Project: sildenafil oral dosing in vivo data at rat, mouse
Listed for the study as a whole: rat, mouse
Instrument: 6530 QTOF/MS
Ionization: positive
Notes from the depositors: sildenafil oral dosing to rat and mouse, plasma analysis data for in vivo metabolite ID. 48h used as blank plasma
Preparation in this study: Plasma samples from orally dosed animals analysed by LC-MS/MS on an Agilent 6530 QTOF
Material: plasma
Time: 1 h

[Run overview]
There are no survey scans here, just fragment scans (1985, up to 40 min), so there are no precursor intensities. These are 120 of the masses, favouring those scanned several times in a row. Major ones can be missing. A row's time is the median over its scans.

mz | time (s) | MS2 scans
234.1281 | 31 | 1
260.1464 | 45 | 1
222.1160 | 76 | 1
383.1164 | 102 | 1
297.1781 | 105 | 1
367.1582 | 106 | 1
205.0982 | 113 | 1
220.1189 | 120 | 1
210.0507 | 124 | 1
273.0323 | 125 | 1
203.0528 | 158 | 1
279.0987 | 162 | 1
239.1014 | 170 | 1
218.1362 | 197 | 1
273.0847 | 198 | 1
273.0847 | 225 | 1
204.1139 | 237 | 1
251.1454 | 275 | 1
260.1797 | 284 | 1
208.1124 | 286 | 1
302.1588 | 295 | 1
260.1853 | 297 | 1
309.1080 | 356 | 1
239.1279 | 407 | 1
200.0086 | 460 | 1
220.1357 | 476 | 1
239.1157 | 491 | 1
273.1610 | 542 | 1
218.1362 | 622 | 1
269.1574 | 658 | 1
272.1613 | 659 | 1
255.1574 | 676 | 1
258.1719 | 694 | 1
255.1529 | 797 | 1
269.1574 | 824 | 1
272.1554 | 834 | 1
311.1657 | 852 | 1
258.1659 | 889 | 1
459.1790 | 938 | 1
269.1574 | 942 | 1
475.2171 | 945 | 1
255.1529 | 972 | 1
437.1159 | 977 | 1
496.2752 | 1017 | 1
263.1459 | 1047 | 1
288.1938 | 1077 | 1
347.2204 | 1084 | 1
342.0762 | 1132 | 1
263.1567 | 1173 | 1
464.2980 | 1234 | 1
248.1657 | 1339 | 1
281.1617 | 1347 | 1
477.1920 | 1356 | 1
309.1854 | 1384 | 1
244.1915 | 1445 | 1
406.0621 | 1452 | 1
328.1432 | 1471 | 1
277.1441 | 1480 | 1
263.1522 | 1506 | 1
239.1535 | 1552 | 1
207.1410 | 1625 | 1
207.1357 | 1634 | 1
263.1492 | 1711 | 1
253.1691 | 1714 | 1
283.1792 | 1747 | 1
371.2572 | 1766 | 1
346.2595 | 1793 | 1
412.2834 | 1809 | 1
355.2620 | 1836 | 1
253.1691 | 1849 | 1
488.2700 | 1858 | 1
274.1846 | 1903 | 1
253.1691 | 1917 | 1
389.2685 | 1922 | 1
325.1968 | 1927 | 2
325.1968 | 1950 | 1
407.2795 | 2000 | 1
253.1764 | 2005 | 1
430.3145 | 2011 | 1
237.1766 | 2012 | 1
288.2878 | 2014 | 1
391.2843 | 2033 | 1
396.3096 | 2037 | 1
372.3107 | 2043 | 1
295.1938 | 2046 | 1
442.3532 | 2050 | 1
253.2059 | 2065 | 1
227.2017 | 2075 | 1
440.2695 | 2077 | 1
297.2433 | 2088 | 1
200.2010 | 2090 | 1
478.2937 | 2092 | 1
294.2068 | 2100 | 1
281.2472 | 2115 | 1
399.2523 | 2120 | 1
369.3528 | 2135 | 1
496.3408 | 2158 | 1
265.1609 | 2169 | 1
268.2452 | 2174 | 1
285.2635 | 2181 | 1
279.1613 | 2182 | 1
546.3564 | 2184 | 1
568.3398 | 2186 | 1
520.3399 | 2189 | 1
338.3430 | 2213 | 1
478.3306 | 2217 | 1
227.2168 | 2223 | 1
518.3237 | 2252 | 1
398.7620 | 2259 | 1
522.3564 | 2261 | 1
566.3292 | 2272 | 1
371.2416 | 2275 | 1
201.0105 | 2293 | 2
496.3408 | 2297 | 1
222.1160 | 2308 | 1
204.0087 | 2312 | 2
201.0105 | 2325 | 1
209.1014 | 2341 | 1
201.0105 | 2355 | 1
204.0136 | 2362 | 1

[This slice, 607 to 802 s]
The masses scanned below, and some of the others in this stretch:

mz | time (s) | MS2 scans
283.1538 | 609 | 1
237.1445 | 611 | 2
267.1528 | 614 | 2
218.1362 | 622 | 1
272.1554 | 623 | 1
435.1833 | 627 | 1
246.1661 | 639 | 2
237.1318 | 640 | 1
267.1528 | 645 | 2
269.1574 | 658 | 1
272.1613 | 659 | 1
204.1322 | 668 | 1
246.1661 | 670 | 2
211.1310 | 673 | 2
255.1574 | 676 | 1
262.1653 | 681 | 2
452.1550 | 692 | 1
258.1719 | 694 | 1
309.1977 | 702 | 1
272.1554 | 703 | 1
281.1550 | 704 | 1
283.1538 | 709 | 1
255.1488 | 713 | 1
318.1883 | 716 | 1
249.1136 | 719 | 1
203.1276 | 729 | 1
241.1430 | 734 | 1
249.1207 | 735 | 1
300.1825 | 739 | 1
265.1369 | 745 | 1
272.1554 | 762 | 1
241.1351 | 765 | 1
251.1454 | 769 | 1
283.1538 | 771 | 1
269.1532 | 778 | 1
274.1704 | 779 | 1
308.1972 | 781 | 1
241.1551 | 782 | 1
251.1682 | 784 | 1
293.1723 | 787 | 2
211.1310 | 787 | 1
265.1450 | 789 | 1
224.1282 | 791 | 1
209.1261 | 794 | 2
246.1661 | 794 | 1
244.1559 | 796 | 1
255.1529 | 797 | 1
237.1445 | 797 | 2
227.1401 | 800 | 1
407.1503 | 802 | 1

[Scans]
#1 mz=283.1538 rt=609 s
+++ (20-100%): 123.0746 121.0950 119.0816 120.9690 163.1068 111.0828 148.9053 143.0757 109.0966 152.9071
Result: Ion formula probably C15H23O5+. A better scan would help confirm this. Some main peaks are unassigned, so the spectrum may be mixed.

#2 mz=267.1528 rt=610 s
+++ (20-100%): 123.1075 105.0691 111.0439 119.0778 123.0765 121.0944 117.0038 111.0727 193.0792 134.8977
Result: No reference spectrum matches. Formula: undetermined. Mass differences fit C6H10O4 to 121.0944.

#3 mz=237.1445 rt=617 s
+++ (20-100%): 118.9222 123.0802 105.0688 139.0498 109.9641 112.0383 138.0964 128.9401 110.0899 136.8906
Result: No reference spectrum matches. Formula: undetermined.

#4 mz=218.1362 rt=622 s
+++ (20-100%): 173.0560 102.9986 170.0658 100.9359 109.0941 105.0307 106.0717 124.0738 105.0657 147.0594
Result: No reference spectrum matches. Formula: undetermined.

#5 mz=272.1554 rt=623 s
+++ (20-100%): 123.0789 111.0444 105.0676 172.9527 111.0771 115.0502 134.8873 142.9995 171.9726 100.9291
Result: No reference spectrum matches. Formula: undetermined.

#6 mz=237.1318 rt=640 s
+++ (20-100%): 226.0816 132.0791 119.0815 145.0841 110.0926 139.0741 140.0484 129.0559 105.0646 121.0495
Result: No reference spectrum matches. Formula: undetermined. Fragments with one fitting formula: 121.0495 C4H9O4+, 119.0815 C4H11N2O2+.

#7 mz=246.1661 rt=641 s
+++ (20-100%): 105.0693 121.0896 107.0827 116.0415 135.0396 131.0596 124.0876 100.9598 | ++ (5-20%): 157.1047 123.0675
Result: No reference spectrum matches. Formula: undetermined.

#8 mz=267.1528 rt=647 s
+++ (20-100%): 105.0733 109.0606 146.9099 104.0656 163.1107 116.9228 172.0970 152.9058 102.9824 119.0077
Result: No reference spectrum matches. Formula: undetermined.

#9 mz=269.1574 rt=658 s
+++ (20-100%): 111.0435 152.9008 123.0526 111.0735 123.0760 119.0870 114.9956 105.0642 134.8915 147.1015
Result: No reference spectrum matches. Formula: undetermined.

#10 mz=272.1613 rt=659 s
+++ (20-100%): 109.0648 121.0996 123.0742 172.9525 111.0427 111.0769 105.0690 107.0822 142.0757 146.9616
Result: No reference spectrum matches. Formula: undetermined. Fragments with one fitting formula: 109.0648 C7H9O+.

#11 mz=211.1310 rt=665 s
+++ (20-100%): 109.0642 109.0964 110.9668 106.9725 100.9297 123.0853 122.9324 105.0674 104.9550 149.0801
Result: Ion formula probably C10H20NaO3+. Some main peaks are unassigned, so the spectrum may be mixed.

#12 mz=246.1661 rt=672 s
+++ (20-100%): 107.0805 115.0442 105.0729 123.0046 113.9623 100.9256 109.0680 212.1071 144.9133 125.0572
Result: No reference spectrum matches. Formula: undetermined.

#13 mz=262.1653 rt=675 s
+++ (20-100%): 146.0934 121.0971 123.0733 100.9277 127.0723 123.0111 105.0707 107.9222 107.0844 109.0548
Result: Ion formula probably C12H24NO5+. Some main peaks are unassigned, so the spectrum may be mixed.

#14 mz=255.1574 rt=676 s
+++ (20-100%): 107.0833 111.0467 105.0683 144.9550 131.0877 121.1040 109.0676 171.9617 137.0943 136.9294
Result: Ion formula probably C12H24NaO4+. Some main peaks are unassigned, so the spectrum may be mixed.

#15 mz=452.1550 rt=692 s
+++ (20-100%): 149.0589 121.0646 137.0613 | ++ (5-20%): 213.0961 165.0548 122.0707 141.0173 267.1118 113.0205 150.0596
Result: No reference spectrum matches. Formula: undetermined. Fragments with one fitting formula: 121.0646 C8H9O+.

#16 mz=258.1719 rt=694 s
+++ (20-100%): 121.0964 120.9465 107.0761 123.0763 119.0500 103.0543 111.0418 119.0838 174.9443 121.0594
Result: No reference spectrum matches. Formula: undetermined.

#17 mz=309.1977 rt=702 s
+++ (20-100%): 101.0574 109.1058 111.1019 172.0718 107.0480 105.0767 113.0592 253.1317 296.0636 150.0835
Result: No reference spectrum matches. Formula: undetermined.

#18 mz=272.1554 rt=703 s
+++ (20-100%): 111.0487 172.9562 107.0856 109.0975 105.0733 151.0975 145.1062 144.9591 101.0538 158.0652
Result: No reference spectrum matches. Formula: undetermined. Fragments with one fitting formula: 151.0975 C7H11N4+.

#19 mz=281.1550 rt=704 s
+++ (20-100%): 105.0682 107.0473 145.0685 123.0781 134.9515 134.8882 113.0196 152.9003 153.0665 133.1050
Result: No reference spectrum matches. Formula: undetermined.

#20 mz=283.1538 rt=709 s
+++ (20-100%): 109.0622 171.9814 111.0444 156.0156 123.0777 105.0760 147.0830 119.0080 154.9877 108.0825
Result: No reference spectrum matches. Formula: undetermined. Fragments with one fitting formula: 111.0444 C6H7O2+.

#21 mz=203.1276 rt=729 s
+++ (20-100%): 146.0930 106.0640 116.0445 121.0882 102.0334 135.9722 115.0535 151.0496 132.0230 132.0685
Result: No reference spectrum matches. Formula: undetermined. Fragments with one fitting formula: 146.0930 C5H12N3O2+, 102.0334 C7H4N+.

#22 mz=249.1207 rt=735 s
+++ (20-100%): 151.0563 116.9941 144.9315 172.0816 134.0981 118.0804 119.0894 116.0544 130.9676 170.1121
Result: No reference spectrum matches. Formula: undetermined.

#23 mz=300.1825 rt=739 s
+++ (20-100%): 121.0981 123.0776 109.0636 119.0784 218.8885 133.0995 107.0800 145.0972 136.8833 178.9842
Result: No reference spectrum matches. Formula: undetermined.

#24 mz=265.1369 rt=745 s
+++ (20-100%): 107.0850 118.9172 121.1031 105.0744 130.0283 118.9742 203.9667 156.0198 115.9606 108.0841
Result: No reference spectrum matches. Formula: undetermined.

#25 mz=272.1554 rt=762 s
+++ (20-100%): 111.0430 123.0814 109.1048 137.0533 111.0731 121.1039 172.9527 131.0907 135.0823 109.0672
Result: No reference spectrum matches. Formula: undetermined.

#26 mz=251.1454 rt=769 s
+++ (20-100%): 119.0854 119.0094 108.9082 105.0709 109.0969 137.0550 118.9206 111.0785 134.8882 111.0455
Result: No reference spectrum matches. Formula: undetermined. Fragments with one fitting formula: 119.0854 C9H11+.

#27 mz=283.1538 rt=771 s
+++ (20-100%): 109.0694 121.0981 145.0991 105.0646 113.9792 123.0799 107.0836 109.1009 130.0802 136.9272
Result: Ion formula probably C15H23O5+. A better scan would help confirm this. Some main peaks are unassigned, so the spectrum may be mixed.

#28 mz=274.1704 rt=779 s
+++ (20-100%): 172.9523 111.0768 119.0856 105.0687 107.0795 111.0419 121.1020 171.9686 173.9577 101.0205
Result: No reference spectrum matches. Formula: undetermined.

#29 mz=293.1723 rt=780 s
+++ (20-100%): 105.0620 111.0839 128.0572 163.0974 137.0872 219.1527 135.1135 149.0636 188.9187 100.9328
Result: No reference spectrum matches. Formula: undetermined. Fragments with one fitting formula: 163.0974 C8H11N4+.

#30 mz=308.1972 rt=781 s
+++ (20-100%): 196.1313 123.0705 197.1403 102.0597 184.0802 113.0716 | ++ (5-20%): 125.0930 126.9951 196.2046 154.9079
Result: Ion formula probably C16H26N3O3+. A better scan would help confirm this. Some main peaks are unassigned, so the spectrum may be mixed.

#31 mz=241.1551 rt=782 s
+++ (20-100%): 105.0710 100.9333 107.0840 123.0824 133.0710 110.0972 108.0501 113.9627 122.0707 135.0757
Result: Ion formula probably C12H21N2O3+. Some main peaks are unassigned, so the spectrum may be mixed.

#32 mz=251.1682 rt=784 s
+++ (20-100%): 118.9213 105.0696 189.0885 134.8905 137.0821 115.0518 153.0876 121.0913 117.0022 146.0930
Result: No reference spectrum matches. Formula: undetermined.

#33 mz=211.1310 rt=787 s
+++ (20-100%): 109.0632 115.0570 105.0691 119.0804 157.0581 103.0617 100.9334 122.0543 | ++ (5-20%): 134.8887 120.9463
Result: Ion formula probably C10H20NaO3+. Some main peaks are unassigned, so the spectrum may be mixed.

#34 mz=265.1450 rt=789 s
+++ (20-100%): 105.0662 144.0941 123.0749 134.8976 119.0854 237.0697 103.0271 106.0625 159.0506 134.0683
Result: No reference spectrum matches. Formula: undetermined. Fragments with one fitting formula: 119.0854 C9H11+.

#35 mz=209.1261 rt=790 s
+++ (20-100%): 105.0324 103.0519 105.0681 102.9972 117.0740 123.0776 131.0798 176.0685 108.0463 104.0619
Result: The ion at 105.0681 would be the monomer if this is a proton-bound dimer. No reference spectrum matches. Formula: undetermined. Mass differences fit C6H6 to 131.0798.

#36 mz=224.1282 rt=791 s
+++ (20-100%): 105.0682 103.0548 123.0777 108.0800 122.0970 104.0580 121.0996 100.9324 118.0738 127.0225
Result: Ion formula probably C12H18NO3+. Some main peaks are unassigned, so the spectrum may be mixed.

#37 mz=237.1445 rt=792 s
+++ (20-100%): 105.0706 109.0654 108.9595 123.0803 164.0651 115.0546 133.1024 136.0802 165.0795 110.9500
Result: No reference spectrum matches. Formula: undetermined.

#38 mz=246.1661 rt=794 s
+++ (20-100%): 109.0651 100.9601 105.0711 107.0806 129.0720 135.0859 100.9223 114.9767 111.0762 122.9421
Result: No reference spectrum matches. Formula: undetermined.

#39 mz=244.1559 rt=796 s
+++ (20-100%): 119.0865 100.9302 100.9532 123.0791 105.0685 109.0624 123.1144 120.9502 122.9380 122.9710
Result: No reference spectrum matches. Formula: undetermined.

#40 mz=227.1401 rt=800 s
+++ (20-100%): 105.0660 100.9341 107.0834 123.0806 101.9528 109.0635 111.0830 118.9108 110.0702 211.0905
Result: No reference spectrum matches. Formula: undetermined. Fragments with one fitting formula: 105.0660 C3H9N2O2+.

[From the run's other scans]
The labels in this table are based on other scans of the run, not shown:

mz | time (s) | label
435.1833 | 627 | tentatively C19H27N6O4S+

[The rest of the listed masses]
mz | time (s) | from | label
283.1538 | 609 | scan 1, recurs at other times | tentatively C15H23O5+ (the spectrum may be mixed) (perhaps background, or a peak's tail)
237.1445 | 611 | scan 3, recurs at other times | unlabelled (perhaps background, or a peak's tail)
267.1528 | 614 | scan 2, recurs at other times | unlabelled (perhaps background, or a peak's tail)
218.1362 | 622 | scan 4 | unlabelled
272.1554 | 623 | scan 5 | unlabelled
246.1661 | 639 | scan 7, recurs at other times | unlabelled (perhaps background, or a peak's tail)
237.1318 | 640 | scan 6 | unlabelled
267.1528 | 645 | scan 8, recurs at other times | unlabelled (perhaps background, or a peak's tail)
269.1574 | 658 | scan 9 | unlabelled
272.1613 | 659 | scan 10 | unlabelled
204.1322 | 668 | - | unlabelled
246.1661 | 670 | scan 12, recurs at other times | unlabelled (perhaps background, or a peak's tail)
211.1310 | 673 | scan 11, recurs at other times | tentatively C10H20NaO3+ (the spectrum may be mixed) (perhaps background, or a peak's tail)
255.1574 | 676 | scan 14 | tentatively C12H24NaO4+ (the spectrum may be mixed)
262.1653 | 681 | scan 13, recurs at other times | tentatively C12H24NO5+ (the spectrum may be mixed) (perhaps background, or a peak's tail)
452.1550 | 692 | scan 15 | unlabelled
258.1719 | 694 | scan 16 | unlabelled
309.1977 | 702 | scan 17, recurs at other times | unlabelled (perhaps background, or a peak's tail)
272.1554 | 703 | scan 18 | unlabelled
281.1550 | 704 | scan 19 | unlabelled
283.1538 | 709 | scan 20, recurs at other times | unlabelled (perhaps background, or a peak's tail)
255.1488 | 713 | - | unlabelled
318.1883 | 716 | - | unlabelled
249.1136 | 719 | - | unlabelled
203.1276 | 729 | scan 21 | unlabelled
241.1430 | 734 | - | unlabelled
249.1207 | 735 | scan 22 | unlabelled
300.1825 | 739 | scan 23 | unlabelled
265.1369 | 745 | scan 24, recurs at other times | unlabelled (perhaps background, or a peak's tail)
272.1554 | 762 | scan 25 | unlabelled
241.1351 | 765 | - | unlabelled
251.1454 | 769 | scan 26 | unlabelled
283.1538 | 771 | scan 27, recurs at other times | tentatively C15H23O5+ (the spectrum may be mixed) (perhaps background, or a peak's tail)
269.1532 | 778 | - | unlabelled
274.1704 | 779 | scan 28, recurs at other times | unlabelled (perhaps background, or a peak's tail)
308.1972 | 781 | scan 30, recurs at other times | tentatively C16H26N3O3+ (the spectrum may be mixed) (perhaps background, or a peak's tail)
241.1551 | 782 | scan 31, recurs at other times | tentatively C12H21N2O3+ (the spectrum may be mixed) (perhaps background, or a peak's tail)
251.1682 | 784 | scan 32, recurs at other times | unlabelled (perhaps background, or a peak's tail)
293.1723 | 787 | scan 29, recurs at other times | unlabelled (perhaps background, or a peak's tail)
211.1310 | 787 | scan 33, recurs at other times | tentatively C10H20NaO3+ (the spectrum may be mixed) (perhaps background, or a peak's tail)
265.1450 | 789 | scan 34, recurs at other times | unlabelled (perhaps background, or a peak's tail)
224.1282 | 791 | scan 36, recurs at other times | tentatively C12H18NO3+ (the spectrum may be mixed) (perhaps background, or a peak's tail)
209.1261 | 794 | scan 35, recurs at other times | unlabelled (perhaps background, or a peak's tail)
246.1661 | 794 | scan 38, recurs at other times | unlabelled (perhaps background, or a peak's tail)
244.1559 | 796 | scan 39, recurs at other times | unlabelled (perhaps background, or a peak's tail)
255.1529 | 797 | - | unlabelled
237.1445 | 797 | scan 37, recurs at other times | unlabelled (perhaps background, or a peak's tail)
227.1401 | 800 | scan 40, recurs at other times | unlabelled (perhaps background, or a peak's tail)
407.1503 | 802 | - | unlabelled